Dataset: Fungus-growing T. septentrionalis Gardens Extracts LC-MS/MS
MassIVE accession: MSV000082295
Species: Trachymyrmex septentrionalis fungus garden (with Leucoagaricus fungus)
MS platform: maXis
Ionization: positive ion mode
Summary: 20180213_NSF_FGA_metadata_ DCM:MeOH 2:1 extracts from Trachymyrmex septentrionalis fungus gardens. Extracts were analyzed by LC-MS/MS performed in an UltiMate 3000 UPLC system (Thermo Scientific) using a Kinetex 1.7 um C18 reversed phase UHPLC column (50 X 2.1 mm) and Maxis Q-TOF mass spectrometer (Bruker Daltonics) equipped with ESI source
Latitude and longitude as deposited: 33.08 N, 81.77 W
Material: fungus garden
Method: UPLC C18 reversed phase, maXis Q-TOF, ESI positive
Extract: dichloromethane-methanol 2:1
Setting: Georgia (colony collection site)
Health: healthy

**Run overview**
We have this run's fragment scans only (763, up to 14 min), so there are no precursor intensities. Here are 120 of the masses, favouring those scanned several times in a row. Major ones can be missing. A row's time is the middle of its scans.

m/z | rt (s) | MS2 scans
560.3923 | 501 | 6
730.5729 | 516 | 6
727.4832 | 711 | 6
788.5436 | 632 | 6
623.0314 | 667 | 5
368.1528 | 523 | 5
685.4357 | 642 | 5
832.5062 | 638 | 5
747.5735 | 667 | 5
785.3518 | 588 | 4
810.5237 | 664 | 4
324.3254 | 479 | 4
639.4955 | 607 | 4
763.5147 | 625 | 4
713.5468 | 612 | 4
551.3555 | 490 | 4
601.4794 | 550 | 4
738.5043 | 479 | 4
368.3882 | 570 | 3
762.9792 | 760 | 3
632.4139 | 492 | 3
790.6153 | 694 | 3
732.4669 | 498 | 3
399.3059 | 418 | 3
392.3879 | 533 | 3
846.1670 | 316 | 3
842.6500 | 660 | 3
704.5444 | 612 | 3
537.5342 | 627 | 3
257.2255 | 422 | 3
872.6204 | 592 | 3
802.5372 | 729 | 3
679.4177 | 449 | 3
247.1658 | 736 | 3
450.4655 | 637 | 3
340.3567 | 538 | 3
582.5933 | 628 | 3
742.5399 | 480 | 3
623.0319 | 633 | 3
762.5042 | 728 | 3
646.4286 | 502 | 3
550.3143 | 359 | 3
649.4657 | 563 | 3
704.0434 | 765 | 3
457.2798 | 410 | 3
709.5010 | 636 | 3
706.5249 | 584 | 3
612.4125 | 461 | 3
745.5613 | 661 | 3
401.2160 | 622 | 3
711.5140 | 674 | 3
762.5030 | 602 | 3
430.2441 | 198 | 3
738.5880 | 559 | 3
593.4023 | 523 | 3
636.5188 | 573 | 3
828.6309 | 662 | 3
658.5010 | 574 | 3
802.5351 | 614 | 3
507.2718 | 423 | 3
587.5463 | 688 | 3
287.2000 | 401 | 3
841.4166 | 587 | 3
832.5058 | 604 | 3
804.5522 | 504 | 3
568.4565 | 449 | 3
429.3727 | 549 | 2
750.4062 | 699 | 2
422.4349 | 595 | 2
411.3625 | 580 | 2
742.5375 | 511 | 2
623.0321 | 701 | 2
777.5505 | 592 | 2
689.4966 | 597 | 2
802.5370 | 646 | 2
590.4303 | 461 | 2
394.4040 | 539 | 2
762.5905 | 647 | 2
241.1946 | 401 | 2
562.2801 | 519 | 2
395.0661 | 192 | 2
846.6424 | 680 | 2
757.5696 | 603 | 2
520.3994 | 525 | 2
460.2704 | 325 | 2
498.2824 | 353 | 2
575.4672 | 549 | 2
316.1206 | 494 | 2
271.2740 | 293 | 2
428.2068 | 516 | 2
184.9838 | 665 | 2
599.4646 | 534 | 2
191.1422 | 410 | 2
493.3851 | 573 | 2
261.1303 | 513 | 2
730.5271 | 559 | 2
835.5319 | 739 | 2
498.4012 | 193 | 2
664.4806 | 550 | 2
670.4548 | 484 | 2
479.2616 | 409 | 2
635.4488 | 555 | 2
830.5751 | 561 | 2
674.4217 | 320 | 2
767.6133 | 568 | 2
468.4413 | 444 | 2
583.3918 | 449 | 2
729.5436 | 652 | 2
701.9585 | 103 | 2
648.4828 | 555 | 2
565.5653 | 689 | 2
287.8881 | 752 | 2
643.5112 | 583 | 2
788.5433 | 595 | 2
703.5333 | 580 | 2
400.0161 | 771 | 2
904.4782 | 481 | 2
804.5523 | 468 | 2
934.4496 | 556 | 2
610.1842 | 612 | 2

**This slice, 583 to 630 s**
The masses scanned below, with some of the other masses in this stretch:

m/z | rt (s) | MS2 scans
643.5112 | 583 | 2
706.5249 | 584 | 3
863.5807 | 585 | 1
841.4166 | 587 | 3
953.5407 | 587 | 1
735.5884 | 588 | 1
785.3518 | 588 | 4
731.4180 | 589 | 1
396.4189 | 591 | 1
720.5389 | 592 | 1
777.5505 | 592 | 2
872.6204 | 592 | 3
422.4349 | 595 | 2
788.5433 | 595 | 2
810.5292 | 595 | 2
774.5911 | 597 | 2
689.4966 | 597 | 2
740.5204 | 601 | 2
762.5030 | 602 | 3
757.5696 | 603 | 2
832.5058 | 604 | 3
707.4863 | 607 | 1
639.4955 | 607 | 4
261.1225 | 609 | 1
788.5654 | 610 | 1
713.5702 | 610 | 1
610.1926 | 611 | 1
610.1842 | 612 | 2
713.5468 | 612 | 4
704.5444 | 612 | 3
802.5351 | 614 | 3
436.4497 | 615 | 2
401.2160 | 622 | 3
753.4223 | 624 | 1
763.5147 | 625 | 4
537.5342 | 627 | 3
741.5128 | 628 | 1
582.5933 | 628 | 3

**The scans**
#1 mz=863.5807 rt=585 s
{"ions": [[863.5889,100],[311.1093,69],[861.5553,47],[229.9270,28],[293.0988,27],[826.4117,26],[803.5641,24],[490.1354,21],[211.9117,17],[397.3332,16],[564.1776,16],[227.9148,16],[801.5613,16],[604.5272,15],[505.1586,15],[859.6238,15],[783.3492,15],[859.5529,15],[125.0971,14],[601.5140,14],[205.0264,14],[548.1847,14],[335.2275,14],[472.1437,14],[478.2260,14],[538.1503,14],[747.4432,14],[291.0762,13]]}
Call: Mass differences fit C2H4O2 to 803.5641. By mass alone: 125.0971 C8H13O+.

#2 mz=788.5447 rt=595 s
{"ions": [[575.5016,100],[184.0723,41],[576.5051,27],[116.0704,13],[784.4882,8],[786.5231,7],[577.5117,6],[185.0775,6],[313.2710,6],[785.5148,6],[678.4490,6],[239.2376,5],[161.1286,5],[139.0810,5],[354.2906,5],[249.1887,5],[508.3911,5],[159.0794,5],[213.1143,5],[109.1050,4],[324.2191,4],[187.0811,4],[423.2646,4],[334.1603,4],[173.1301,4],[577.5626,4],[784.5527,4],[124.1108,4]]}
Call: Likely formula C42H78NO10P ([M+H]+, ion C42H79NO10P+). Likely class: Glycerophospholipids.
Structure candidates for C42H78NO10P [M+H]+, most likely first: CCCCCC=CCC=CCCCCCCCC(=O)OC(COC(=O)CCCCCCCCCCCCCCC)COP(=O)(O)OCCNC(C)C(=O)O 19% | CCCCCCCCC=CCCCCCCCC(=O)OCC(COC(=O)C(N)COP(=O)(O)O)OC(=O)CCCCCCCC=CCCCCCCCC 4% | none of these 77%

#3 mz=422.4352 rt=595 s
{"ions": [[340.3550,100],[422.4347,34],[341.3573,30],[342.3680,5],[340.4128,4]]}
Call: Ion formula probably C28H56NO+. A better scan would help confirm this.

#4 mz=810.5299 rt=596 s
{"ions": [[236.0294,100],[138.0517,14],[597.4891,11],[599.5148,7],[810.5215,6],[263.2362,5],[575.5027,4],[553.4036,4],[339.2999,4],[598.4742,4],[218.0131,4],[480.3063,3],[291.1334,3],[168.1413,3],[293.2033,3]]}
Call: Elutes with scan 2, and together they fit one molecule, C42H78NO10P, as [M+H]+ there and [M+Na]+ here. The ion is then C42H78NNaO10P+.

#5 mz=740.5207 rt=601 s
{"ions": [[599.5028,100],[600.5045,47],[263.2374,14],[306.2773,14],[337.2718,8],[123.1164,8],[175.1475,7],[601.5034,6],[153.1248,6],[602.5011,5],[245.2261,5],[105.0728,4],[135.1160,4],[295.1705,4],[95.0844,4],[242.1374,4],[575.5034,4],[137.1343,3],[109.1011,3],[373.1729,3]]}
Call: phosphatidylethanolamine; PE 36:4; C41H74NO8P; [M+H]+.

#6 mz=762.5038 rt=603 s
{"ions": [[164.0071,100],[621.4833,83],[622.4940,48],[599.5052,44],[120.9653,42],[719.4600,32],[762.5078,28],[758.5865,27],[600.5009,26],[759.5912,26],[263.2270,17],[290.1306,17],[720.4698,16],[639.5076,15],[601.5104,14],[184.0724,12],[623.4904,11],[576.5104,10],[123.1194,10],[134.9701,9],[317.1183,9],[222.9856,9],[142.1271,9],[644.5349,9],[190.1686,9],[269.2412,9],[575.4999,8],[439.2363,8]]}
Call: Comes out with scan 5, and the two masses fit one molecule, C41H74NO8P, as [M+H]+ there and [M+Na]+ here. So this ion is probably C41H74NNaO8P+.

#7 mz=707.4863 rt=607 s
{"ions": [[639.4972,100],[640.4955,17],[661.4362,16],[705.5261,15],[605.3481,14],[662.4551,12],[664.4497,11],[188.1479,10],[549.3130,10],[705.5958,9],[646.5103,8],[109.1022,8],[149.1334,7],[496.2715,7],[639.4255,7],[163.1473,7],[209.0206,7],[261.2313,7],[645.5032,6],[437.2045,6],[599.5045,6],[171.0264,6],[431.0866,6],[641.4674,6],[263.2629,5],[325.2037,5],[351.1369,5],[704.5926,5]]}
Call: By mass alone: 149.1334 C11H17+, 109.1022 C8H13+.

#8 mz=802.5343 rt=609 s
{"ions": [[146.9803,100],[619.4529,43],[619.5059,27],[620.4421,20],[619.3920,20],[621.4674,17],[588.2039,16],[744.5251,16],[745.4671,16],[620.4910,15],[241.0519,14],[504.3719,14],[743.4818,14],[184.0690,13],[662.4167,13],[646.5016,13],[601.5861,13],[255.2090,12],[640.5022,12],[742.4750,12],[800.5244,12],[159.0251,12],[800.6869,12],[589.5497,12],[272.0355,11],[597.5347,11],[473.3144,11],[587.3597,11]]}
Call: Ion formula probably C44H78NNaO8P+. A better scan would help confirm this.

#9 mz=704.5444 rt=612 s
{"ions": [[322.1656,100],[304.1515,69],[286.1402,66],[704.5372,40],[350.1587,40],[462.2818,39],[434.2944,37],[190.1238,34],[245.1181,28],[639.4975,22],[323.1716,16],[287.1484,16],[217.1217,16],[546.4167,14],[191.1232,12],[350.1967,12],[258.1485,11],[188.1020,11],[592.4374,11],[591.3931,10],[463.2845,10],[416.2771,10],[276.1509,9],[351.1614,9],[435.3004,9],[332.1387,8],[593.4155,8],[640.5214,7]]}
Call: Ion formula probably C42H74NO7+. A better scan would help confirm this.

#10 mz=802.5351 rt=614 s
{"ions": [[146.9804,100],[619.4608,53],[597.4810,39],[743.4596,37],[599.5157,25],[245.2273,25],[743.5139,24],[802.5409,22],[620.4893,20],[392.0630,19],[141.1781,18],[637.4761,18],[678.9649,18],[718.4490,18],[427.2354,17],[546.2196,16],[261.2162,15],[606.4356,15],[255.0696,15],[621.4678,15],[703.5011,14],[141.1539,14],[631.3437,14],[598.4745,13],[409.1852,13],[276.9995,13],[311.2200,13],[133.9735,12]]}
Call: Mass differences fit C3H9N to 743.4596. Fragment formulas: 743.4596 C41H69NaO8P+, 245.2273 C18H29+. Ion formula probably C44H78NNaO8P+.

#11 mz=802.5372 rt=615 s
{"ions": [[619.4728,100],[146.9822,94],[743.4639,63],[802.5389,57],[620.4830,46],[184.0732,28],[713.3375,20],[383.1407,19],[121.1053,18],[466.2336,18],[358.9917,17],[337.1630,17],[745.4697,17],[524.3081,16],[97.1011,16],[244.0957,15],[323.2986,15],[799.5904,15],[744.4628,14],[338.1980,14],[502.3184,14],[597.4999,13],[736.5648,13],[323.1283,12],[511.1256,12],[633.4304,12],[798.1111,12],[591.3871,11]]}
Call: Mass differences fit C3H9N to 743.4639. Ion formula probably C44H78NNaO8P+. A better scan would help confirm this.

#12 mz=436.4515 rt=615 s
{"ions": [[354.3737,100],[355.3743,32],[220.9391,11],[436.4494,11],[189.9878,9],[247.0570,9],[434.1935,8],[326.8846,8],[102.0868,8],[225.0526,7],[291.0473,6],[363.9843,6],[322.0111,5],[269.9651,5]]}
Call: Ion formula probably C29H58NO+.

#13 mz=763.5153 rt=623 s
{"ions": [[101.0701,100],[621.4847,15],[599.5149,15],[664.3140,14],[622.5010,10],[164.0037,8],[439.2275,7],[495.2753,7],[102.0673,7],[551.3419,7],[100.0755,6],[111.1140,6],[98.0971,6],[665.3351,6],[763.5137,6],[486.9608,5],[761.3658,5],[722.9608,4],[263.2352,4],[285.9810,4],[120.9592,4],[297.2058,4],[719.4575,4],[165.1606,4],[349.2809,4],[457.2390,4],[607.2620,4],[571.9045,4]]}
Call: By mass alone: 101.0701 C4H9N2O+, 98.0971 C6H12N+.

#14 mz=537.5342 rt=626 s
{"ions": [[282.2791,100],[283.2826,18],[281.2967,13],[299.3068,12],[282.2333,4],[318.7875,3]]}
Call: Likely formula C34H68N2O2 ([M+H]+, ion C34H69N2O2+). A better scan would help confirm this.
Structure candidates for C34H68N2O2 [M+H]+, most likely first: N-[2-(hexadecanoylamino)ethyl]hexadecanamide, CCCCCCCCCCCCCCCC(=O)NCCNC(=O)CCCCCCCCCCCCCCC 45% | none of these 55%

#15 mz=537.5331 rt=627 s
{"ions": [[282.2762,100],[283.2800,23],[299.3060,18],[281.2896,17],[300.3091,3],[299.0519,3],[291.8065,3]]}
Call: Ion formula C34H69N2O2+; adduct and structure open. A better scan would help confirm this. Much of the strong signal is not assigned to this ion.

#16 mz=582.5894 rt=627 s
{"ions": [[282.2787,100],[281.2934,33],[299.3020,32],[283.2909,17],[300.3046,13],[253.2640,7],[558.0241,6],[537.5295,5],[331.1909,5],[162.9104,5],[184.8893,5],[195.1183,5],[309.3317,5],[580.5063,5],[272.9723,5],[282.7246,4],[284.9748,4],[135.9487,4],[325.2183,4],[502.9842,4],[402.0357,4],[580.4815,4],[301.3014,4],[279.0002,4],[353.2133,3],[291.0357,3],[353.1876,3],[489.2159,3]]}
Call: Likely formula C36H72N2O2 ([M+NH4]+, ion C36H76N3O2+). A better scan would help confirm this.
Structure candidates for C36H72N2O2 [M+NH4]+, most likely first: N-[2-(hexadecanoylamino)ethyl]octadecanamide, CCCCCCCCCCCCCCCCCC(=O)NCCNC(=O)CCCCCCCCCCCCCCC 40% | none of these 60%

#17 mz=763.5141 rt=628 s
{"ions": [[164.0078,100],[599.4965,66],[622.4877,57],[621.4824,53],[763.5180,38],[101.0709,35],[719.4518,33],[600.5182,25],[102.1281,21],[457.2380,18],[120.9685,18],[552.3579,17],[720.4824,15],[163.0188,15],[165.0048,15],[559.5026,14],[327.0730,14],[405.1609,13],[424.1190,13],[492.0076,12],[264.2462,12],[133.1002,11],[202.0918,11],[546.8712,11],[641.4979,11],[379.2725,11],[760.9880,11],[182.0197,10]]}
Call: By mass alone: 102.1281 C6H16N+, 101.0709 C4H9N2O+.

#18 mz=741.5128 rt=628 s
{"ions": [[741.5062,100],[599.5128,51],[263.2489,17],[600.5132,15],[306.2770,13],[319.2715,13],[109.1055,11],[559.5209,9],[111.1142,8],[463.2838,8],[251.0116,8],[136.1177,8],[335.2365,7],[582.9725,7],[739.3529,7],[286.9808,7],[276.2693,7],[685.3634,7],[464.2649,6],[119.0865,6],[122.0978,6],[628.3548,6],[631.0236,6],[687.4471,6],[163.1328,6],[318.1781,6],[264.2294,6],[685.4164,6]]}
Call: By mass alone: 163.1328 C8H19O3+, 122.0978 C8H12N+, 119.0865 C9H11+.

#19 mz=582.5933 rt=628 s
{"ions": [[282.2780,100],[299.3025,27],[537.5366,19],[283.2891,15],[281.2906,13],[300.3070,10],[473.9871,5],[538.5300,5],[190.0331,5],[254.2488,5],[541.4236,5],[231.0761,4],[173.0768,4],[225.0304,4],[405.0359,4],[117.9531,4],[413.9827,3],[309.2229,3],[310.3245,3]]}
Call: Mass differences fit C2H7N to 537.5366. Ion formula probably C36H76N3O2+.
Structure candidates for C36H72N2O2 [M+NH4]+, most likely first: N-[2-(hexadecanoylamino)ethyl]octadecanamide, CCCCCCCCCCCCCCCCCC(=O)NCCNC(=O)CCCCCCCCCCCCCCC 48% | none of these 52%

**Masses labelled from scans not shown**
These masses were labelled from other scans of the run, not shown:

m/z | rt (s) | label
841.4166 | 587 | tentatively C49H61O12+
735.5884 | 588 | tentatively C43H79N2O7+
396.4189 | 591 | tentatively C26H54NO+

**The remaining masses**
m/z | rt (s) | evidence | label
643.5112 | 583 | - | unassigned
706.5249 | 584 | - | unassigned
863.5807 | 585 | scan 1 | unassigned
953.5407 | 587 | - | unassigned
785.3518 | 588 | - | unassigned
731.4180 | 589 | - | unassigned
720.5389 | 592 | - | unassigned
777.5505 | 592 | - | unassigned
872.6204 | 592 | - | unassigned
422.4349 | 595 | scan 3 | tentatively C28H56NO+
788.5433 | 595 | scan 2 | probably C42H78NO10P [M+H]+
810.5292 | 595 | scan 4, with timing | probably [M+Na]+ of the molecule that gives 788.5433 (C42H78NO10P)
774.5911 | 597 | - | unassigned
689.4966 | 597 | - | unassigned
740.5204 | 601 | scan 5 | PE 36:4, C41H74NO8P [M+H]+
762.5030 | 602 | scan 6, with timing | probably [M+Na]+ of the molecule that gives 740.5204 (PE 36:4)
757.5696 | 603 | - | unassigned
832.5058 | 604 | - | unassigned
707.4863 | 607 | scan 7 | unassigned
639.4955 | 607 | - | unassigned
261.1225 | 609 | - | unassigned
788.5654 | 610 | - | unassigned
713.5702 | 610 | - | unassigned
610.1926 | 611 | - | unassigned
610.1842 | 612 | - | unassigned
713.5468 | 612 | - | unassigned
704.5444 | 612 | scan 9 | tentatively C42H74NO7+
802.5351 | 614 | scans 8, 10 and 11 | tentatively C44H78NNaO8P+
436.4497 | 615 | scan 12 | tentatively C29H58NO+
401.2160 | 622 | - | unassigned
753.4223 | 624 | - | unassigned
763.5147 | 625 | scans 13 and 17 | unassigned
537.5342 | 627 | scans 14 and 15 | probably C34H68N2O2 [M+H]+
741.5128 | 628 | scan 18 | unassigned
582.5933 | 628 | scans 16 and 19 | probably C36H72N2O2 [M+NH4]+

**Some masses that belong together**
- At 595 s, 2 masses probably come from one molecule, C42H78NO10P: 788.5433 [M+H]+ and 810.5292 [M+Na]+.
- At 601 s, 2 masses probably come from one molecule, PE 36:4 (C41H74NO8P): 740.5204 [M+H]+ and 762.5030 [M+Na]+.